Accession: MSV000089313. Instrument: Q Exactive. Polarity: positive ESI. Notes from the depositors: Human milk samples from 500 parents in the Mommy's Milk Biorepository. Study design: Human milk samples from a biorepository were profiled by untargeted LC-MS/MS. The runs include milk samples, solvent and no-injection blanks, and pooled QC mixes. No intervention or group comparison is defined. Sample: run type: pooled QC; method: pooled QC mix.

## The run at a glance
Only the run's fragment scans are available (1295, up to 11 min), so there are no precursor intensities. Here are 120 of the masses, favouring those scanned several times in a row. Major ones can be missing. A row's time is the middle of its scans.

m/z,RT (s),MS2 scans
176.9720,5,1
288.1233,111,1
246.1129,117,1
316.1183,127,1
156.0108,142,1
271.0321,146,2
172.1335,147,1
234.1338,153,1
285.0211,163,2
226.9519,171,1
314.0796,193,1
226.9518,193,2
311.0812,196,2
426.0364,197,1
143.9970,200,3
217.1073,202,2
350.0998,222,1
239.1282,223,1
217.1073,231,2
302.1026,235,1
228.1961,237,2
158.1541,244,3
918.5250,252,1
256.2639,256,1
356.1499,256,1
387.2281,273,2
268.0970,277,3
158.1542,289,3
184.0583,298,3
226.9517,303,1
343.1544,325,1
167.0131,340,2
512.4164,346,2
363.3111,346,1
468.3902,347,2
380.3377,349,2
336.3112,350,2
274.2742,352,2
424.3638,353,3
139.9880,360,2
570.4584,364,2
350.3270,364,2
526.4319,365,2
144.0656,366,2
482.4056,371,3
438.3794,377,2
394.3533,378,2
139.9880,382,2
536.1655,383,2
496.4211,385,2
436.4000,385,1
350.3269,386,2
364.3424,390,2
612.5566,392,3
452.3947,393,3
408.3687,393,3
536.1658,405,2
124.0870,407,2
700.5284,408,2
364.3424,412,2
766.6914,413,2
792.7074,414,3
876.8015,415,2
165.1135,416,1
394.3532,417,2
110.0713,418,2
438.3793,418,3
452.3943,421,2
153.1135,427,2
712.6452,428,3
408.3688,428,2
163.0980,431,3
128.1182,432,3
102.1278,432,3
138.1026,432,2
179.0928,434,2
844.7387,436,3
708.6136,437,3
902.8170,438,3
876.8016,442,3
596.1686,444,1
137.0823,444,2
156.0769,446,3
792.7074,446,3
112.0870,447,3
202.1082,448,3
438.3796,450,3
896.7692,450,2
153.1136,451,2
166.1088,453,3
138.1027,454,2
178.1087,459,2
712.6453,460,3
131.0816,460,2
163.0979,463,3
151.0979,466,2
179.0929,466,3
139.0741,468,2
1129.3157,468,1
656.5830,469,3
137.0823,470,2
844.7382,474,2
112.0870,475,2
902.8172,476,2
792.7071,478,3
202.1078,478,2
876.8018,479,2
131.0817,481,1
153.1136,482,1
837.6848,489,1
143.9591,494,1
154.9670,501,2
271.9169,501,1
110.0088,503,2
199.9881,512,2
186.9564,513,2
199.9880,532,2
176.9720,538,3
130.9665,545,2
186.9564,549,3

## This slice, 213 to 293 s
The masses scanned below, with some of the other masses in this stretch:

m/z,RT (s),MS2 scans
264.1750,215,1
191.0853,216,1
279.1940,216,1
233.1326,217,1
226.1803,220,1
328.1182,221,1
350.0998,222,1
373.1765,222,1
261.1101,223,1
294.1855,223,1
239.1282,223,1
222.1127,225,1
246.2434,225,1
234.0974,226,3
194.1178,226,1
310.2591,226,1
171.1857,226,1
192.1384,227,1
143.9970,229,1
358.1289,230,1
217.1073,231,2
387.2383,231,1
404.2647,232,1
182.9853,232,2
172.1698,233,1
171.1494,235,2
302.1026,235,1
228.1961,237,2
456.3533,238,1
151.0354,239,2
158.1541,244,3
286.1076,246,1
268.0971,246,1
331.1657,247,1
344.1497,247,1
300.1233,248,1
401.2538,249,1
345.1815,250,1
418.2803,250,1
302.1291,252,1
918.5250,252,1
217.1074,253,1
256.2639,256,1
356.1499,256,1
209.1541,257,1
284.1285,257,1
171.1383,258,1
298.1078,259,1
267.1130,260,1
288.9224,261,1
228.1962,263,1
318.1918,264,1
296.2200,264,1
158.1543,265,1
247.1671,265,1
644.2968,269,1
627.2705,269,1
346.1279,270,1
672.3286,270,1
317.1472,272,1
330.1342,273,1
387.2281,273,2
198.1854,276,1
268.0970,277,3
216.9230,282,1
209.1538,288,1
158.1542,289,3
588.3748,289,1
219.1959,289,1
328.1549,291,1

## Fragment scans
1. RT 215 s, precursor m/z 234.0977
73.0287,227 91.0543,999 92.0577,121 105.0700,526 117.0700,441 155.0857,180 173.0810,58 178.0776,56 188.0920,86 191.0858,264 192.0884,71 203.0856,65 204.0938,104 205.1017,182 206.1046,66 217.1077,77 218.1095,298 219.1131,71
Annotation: The ion is C9H16NO6+. This scan alone may not settle the call.
Peaks:
- 73.0287: C3H5O2+
- 91.0543: C7H7+
- 105.0700: C8H9+
- 173.0810: C8H13O4+ (loss of CH3NO2)
- 188.0920: C8H14NO4+ (loss of CH2O2)

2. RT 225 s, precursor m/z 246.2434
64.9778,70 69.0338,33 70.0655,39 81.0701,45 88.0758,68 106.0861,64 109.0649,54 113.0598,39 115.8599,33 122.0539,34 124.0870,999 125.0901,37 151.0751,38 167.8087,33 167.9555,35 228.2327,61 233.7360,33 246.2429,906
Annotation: The ion is C14H32NO2+.

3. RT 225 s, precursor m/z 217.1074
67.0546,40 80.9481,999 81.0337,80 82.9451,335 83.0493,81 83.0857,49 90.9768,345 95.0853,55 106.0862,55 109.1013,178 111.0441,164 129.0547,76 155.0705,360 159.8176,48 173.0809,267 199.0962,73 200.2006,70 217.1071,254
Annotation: Ion formula probably C10H17O5+. This spectrum alone may not be enough to confirm it. Much of the strong signal is not assigned to this ion.

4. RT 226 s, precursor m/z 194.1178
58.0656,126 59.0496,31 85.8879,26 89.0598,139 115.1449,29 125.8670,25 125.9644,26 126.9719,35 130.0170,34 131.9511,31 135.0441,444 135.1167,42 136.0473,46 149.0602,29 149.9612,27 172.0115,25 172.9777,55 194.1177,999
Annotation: Ion formula probably C11H16NO2+.
Ranked candidates for C11H16NO2 [M]+:
- (3-carboxyphenyl)methyl-trimethylazanium, C[N+](C)(C)Cc1cccc(C(=O)O)c1, p=0.42
- (4-carboxyphenyl)methyl-trimethylazanium, C[N+](C)(C)Cc1ccc(C(=O)O)cc1, p=0.05
- other, p=0.53
Peaks:
- 58.0656: C3H8N+
- 59.0496: C3H7O+
- 135.0441: C8H7O2+ (loss of C3H9N)
- 135.1167: C10H15+ (loss of CHNO2)
- 149.0602: C9H9O2+ (loss of C2H7N)
- 194.1177: C11H16NO2+ (precursor)

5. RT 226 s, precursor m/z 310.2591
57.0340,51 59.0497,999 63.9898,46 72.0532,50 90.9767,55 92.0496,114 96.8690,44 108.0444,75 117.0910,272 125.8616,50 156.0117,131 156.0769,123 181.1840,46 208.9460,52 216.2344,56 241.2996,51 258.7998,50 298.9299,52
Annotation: By mass alone: 108.0444 C6H6NO+, 92.0496 C6H6N+, 59.0497 C3H7O+, 57.0340 C3H5O+. No formula scored well. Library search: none.

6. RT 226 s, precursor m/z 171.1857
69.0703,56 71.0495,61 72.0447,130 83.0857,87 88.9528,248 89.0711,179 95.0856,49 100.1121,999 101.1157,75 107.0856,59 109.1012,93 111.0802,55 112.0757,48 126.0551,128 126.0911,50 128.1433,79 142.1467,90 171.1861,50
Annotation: C10H23N2+; most likely C10H22N2 as [M+H]+. No structure assigned. This scan alone may not settle the call.
Peaks:
- 69.0703: C5H9+
- 83.0857: C6H11+ (loss of C4H12N2)
- 100.1121: C6H14N+ (loss of C4H9N)
- 128.1433: C8H18N+ (loss of C2H5N)
- 171.1861: C10H23N2+ (precursor)

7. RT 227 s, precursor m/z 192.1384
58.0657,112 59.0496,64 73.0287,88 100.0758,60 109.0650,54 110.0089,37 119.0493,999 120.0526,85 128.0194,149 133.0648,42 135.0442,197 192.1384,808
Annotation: [M+H]+ of C12H17NO, probably DEET, CCN(CC)C(=O)c1cccc(C)c1. Likely class: Benzene and substituted derivatives.
Ranked candidates for C12H17NO [M+H]+:
- DEET, CCN(CC)C(=O)c1cccc(C)c1, p=0.88
- N,N-diethyl-4-methylbenzamide, CCN(CC)C(=O)c1ccc(C)cc1, p=0.03
- other, p=0.09
Peaks:
- 58.0657: C3H8N+
- 59.0496: C3H7O+
- 100.0758: C5H10NO+ from *C(=O)N(CC)CC
- 109.0650: C7H9O+ (loss of C5H9N)
- 119.0493: C8H7O+ from *C(=O)c1cccc(C)c1
- 133.0648: C9H9O+ (loss of C3H9N)
- 192.1384: C12H18NO+ (precursor)

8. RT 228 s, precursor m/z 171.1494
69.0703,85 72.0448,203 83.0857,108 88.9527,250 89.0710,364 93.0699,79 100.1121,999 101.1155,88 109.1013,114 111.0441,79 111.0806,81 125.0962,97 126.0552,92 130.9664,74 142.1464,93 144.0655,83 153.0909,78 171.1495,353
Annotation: C9H19N2O+; most likely C9H18N2O as [M+H]+. No structure assigned.
Ranked candidates for C9H18N2O [M+H]+:
- 3-amino-N-cyclohexylpropanamide, NCCC(=O)NC1CCCCC1, p=0.04
- 1-Cyclohexyl-3-ethylurea, CCNC(=O)NC1CCCCC1, p=0.04
- 2-amino-N-cyclohexylpropanamide, CC(N)C(=O)NC1CCCCC1, p=0.03
- other, p=0.89
Peaks:
- 69.0703: C5H9+
- 72.0448: C3H6NO+ (loss of C6H13N)
- 83.0857: C6H11+ (loss of C3H8N2O)
- 89.0710: C3H9N2O+ (loss of C6H10)
- 93.0699: C7H9+
- 100.1121: C6H14N+ (loss of C3H5NO)
- 109.1013: C8H13+ (loss of CH6N2O)
- 111.0806: C7H11O+ (loss of C2H8N2)
- 125.0962: C8H13O+ (loss of CH6N2)
- 171.1495: C9H19N2O+ (precursor)

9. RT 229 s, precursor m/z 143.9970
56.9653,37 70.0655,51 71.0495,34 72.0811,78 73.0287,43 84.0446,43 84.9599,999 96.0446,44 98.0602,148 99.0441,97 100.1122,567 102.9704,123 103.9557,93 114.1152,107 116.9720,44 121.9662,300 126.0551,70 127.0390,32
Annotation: Reads as inorganic or metal-containing ion. This scan alone may not settle the call.

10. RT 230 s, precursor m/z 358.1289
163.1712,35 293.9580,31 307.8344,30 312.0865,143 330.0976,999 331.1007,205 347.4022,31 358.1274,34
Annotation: Mass differences fit C2H4 to 330.0976, C2H6O to 312.0865. Ranked ion formulas (unconfirmed): C19H20NO6+ 0.82. The first would be C19H19NO6 as [M+H]+. Under C19H20NO6+: peaks explained: 330.0976 C17H16NO6+, 312.0865 C17H14NO5+. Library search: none.

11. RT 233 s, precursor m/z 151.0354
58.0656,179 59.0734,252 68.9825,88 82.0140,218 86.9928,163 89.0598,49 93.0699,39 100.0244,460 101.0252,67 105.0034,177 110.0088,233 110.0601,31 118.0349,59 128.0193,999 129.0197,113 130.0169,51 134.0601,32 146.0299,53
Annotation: Probably not a sample metabolite as such: magnesium adduct ion, MgC5H7N2O2+. This scan alone may not settle the call.

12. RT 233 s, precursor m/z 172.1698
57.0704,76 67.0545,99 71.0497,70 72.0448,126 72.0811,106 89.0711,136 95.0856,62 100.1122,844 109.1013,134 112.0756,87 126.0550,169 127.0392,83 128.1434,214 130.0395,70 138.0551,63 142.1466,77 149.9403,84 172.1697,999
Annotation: C10H22NO+; most likely C10H21NO as [M+H]+. No structure assigned.
Peaks:
- 57.0704: C4H9+
- 67.0545: C5H7+
- 71.0497: C4H7O+
- 72.0448: C3H6NO+
- 72.0811: C4H10N+
- 95.0856: C7H11+
- 100.1122: C6H14N+ (loss of C4H8O)
- 109.1013: C8H13+
- 128.1434: C8H18N+ (loss of C2H4O)
- 172.1697: C10H22NO+ (precursor)

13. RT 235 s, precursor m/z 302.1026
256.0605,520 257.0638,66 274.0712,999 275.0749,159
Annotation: Ion formula probably C16H16NO5+.
Ranked candidates for C16H15NO5 [M+H]+:
- CCOC(=O)c1cn2c(cc1=O)-c1cc(O)c(O)cc1CC2, p=0.07
- CCOC(=O)c1cn2c3c(cc(OC)cc3c1=O)C(=O)CC2, p=0.07
- other, p=0.86
Peaks:
- 256.0605: C14H10NO4+ (loss of C2H6O)
- 274.0712: C14H12NO5+ (loss of C2H4)

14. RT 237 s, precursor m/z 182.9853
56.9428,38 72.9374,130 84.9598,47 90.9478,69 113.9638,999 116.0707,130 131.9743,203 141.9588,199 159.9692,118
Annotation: Reads as inorganic or metal-containing ion.

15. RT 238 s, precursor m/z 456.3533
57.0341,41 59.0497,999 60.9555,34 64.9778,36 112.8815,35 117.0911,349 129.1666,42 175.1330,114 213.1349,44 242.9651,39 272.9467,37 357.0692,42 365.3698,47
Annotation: C22H50NO8+; most likely C22H46O8 as [M+NH4]+. No structure assigned. Likely class: Organooxygen compounds.
Peaks:
- 57.0341: C3H5O+
- 59.0497: C3H7O+
- 117.0911: C6H13O2+
- 175.1330: C9H19O3+

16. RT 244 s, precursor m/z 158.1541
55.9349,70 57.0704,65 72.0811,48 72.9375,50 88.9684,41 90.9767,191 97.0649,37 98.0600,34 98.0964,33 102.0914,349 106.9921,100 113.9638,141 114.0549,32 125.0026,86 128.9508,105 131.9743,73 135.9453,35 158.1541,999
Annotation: C9H20NO+; most likely C9H19NO as [M+H]+. No structure assigned.

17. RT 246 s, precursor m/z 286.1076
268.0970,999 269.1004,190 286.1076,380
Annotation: [M+H]+ of C16H15NO4, probably Coumarin 343, O=C(O)c1cc2cc3c4c(c2oc1=O)CCCN4CCC3. Likely class: Coumarins and derivatives.
Ranked candidates for C16H15NO4 [M+H]+:
- Coumarin 343, O=C(O)c1cc2cc3c4c(c2oc1=O)CCCN4CCC3, p=0.82
- other, p=0.18
Peaks:
- 268.0970: C16H14NO3+ (loss of H2O)
- 286.1076: C16H16NO4+ (precursor)

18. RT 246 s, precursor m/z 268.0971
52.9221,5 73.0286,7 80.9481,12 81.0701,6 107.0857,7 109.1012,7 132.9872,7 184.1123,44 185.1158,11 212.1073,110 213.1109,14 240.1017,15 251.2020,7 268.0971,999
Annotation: The ion is C16H14NO3+. Likely class: Coumarins and derivatives.
Peaks:
- 73.0286: C3H5O2+
- 81.0701: C6H9+
- 184.1123: C13H14N+ (loss of C3O3)
- 212.1073: C14H14NO+ (loss of C2O2)
- 240.1017: C15H14NO2+ (loss of CO)
- 268.0971: C16H14NO3+ (precursor)

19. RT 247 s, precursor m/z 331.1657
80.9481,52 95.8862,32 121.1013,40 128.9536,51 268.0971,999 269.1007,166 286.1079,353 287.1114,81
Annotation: [M+NH4]+ of C18H19NO4, probably Coumarin 314, CCOC(=O)c1cc2cc3c4c(c2oc1=O)CCCN4CCC3. Likely class: Coumarins and derivatives.
Ranked candidates for C18H19NO4 [M+NH4]+:
- Coumarin 314, CCOC(=O)c1cc2cc3c4c(c2oc1=O)CCCN4CCC3, p=0.87
- other, p=0.13
Peaks:
- 121.1013: C9H13+
- 268.0971: C16H14NO3+ from *C(=O)c1cc2cc3c4c(c2oc1=O)CCCN4CCC3
- 286.1079: C16H16NO4+ (loss of C2H7N)

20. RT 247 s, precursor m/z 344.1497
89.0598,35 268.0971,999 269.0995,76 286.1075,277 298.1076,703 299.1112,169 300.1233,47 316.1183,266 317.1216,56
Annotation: C19H22NO5+; most likely C19H21NO5 as [M+H]+. No structure assigned.
Peaks:
- 268.0971: C16H14NO3+ (loss of C3H8O2)
- 286.1075: C16H16NO4+ (loss of C3H6O)
- 298.1076: C17H16NO4+ (loss of C2H6O)
- 300.1233: C17H18NO4+ (loss of C2H4O)
- 316.1183: C17H18NO5+ (loss of C2H4)

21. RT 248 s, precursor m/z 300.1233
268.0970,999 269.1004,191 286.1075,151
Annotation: C17H18NO4+; most likely C17H17NO4 as [M+H]+. No structure assigned. Likely class: Coumarins and derivatives.
Ranked candidates for C17H17NO4 [M+H]+:
- COC(=O)c1cc2cc3c4c(c2oc1=O)CCCN4CCC3 (in silico), p=0.20
- other, p=0.80
Peaks:
- 268.0970: C16H14NO3+ (loss of CH4O)
- 286.1075: C16H16NO4+ (loss of CH2)

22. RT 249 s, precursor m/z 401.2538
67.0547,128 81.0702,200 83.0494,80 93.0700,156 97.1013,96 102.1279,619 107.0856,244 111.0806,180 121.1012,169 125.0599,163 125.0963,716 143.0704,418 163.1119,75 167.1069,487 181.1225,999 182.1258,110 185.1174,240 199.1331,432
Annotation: C21H37O7+; most likely C21H36O7 as [M+H]+. No structure assigned. Likely class: Carboxylic acids and derivatives.
Peaks:
- 67.0547: C5H7+
- 81.0702: C6H9+
- 83.0494: C5H7O+
- 93.0700: C7H9+
- 97.1013: C7H13+
- 107.0856: C8H11+
- 111.0806: C7H11O+
- 121.1012: C9H13+
- 125.0599: C7H9O2+
- 125.0963: C8H13O+
- 143.0704: C7H11O3+
- 163.1119: C11H15O+
- 167.1069: C10H15O2+
- 181.1225: C11H17O2+
- 185.1174: C10H17O3+
- 199.1331: C11H19O3+

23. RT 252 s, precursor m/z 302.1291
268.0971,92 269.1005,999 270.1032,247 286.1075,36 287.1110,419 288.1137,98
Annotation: Ion formula probably C19H16N3O+. Much of the strong signal is not assigned to this ion.

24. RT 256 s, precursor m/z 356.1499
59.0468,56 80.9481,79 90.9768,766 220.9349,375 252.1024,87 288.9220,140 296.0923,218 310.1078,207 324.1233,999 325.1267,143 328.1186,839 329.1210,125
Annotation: Ion formula probably C20H22NO5+.
Peaks:
- 252.1024: C16H14NO2+
- 296.0923: C17H14NO4+ (loss of C3H8O)
- 310.1078: C18H16NO4+ (loss of C2H6O)
- 324.1233: C19H18NO4+ (loss of CH4O)
- 328.1186: C18H18NO5+ (loss of C2H4)

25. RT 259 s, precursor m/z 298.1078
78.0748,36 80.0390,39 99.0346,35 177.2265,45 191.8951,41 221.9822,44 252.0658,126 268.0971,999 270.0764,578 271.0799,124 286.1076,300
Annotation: C17H16NO4+; most likely C17H15NO4 as [M+H]+. No structure assigned.
Peaks:
- 252.0658: C15H10NO3+ (loss of C2H6O)
- 268.0971: C16H14NO3+ (loss of CH2O)
- 270.0764: C15H12NO4+ (loss of C2H4)

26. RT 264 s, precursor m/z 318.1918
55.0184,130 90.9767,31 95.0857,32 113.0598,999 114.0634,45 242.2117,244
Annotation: The ion is C15H28NO6+.
Peaks:
- 55.0184: C3H3O+
- 113.0598: C6H9O2+

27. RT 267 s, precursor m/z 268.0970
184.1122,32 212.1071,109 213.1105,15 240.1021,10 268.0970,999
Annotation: The ion is C16H14NO3+. Likely class: Coumarins and derivatives.
Peaks:
- 184.1122: C13H14N+ (loss of C3O3)
- 212.1071: C14H14NO+ (loss of C2O2)
- 240.1021: C15H14NO2+ (loss of CO)
- 268.0970: C16H14NO3+ (precursor)

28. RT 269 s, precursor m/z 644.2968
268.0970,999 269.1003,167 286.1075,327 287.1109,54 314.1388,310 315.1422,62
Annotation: [2M+NH4]+ of C18H19NO4; best candidate, uncertain: Coumarin 314, CCOC(=O)c1cc2cc3c4c(c2oc1=O)CCCN4CCC3. This ion alone may not settle the call.
Peaks:
- 268.0970: C16H14NO3+
- 286.1075: C16H16NO4+
- 314.1388: C18H20NO4+

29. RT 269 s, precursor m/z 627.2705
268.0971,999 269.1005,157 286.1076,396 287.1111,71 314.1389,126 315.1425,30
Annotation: Comes out with scan 28, and the two masses fit one molecule, C18H19NO4, as [2M+NH4]+ there and [2M+H]+ here. So this ion is probably C36H39N2O8+.
Peaks:
- 268.0971: C16H14NO3+
- 286.1076: C16H16NO4+
- 314.1389: C18H20NO4+

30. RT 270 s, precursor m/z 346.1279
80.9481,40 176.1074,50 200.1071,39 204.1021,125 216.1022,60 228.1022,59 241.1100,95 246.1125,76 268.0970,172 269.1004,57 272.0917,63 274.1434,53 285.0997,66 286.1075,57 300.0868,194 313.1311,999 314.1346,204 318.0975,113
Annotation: Mass differences fit C2H4 to 318.0975, C2H6O to 300.0868. Ranked ion formulas (unconfirmed): C18H20NO6+ 0.49. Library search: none.

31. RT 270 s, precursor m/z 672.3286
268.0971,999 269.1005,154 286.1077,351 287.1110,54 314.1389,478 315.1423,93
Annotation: Ranked ion formulas (unconfirmed): C38H46N3O8+ 0.13. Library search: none.

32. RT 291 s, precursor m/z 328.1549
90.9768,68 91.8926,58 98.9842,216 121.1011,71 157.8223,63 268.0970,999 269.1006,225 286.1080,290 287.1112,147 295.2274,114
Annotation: C19H22NO4+; most likely C19H21NO4 as [M+H]+. No structure assigned.
Ranked candidates for C19H21NO4 [M+H]+:
- CC(C)OC(=O)c1cc2cc3c4c(c2oc1=O)CCCN4CCC3, p=0.46
- CCCOC(=O)c1cc2cc3c4c(c2oc1=O)CCCN4CCC3 (in silico), p=0.03
- other, p=0.51
Peaks:
- 121.1011: C9H13+
- 268.0970: C16H14NO3+ (loss of C3H8O)
- 286.1080: C16H16NO4+ (loss of C3H6)

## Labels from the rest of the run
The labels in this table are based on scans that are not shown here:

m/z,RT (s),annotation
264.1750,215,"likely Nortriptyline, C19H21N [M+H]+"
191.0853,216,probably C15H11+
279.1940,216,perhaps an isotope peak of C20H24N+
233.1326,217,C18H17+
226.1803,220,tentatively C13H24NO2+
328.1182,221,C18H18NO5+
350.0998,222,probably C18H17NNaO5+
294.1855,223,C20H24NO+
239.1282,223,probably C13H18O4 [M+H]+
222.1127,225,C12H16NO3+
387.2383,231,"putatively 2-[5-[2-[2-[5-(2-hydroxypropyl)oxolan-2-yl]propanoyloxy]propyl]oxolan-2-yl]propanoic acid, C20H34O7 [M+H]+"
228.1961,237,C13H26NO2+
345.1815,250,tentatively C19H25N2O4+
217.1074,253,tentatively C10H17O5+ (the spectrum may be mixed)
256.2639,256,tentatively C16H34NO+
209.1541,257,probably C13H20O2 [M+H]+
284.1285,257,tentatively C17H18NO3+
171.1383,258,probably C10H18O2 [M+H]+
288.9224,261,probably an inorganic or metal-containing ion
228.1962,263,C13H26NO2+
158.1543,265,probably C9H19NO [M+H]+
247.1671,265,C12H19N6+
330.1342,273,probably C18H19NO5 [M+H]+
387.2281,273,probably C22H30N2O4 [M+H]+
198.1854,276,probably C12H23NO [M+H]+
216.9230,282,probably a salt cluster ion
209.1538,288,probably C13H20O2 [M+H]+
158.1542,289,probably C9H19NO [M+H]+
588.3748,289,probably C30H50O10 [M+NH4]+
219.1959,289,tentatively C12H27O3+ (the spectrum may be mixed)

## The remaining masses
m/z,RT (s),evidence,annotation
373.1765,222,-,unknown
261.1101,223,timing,probably [M+Na]+ of the molecule that gives 239.1282 (C13H18O4)
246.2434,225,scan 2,probably C14H32NO2+
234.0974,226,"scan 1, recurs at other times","probably C9H16NO6+ (perhaps background, or a peak's tail)"
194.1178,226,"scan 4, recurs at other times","tentatively C11H16NO2+ (perhaps background, or a peak's tail)"
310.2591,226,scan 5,unknown
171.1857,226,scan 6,probably C10H22N2 [M+H]+
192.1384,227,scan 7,"likely DEET, C12H17NO [M+H]+"
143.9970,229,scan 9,probably an inorganic or metal-containing ion
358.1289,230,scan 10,unknown
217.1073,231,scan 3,tentatively C10H17O5+ (the spectrum may be mixed)
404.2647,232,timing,probably [M+NH4]+ of the molecule that gives 387.2383 (C20H34O7)
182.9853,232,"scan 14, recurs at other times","probably an inorganic or metal-containing ion (perhaps background, or a peak's tail)"
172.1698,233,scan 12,probably C10H21NO [M+H]+
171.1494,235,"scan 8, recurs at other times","probably C9H18N2O [M+H]+ (perhaps background, or a peak's tail)"
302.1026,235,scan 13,tentatively C16H16NO5+
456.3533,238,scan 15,probably C22H46O8 [M+NH4]+
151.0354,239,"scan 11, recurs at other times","probably a magnesium adduct ion (perhaps background, or a peak's tail)"
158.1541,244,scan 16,probably C9H19NO [M+H]+
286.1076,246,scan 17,"likely Coumarin 343, C16H15NO4 [M+H]+, usually a lab contaminant"
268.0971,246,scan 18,C16H14NO3+
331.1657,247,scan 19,"likely Coumarin 314, C18H19NO4 [M+NH4]+, usually a lab contaminant"
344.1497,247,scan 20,probably C19H21NO5 [M+H]+
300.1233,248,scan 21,probably C17H17NO4 [M+H]+
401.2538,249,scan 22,probably C21H36O7 [M+H]+
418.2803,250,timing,probably [M+NH4]+ of the molecule that gives 401.2538 (C21H36O7)
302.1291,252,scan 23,tentatively C19H16N3O+ (the spectrum may be mixed)
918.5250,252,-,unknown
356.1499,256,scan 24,tentatively C20H22NO5+
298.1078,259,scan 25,probably C17H15NO4 [M+H]+
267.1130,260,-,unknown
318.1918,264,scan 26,C15H28NO6+
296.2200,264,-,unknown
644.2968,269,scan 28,"tentatively Coumarin 314, C18H19NO4 [2M+NH4]+, usually a lab contaminant"
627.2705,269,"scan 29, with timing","probably [2M+H]+ of the molecule that gives 644.2968 (tentatively Coumarin 314), usually a lab contaminant"
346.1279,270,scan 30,unknown
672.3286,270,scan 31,unknown
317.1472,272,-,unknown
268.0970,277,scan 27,C16H14NO3+
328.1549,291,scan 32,probably C19H21NO4 [M+H]+

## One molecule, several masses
- At 223 s, 2 masses probably come from one molecule, C13H18O4: 239.1282 [M+H]+ and 261.1101 [M+Na]+.
- At 231 s, 2 masses probably come from one molecule, putatively 2-[5-[2-[2-[5-(2-hydroxypropyl)oxolan-2-yl]propanoyloxy]propyl]oxolan-2-yl]propanoic acid (C20H34O7): 387.2383 [M+H]+ and 404.2647 [M+NH4]+.
- At 249 s, 2 masses probably come from one molecule, C21H36O7: 401.2538 [M+H]+ and 418.2803 [M+NH4]+.
- At 269 s, 2 masses probably come from one molecule, tentatively Coumarin 314 (C18H19NO4), usually a lab contaminant: 644.2968 [2M+NH4]+ and 627.2705 [2M+H]+.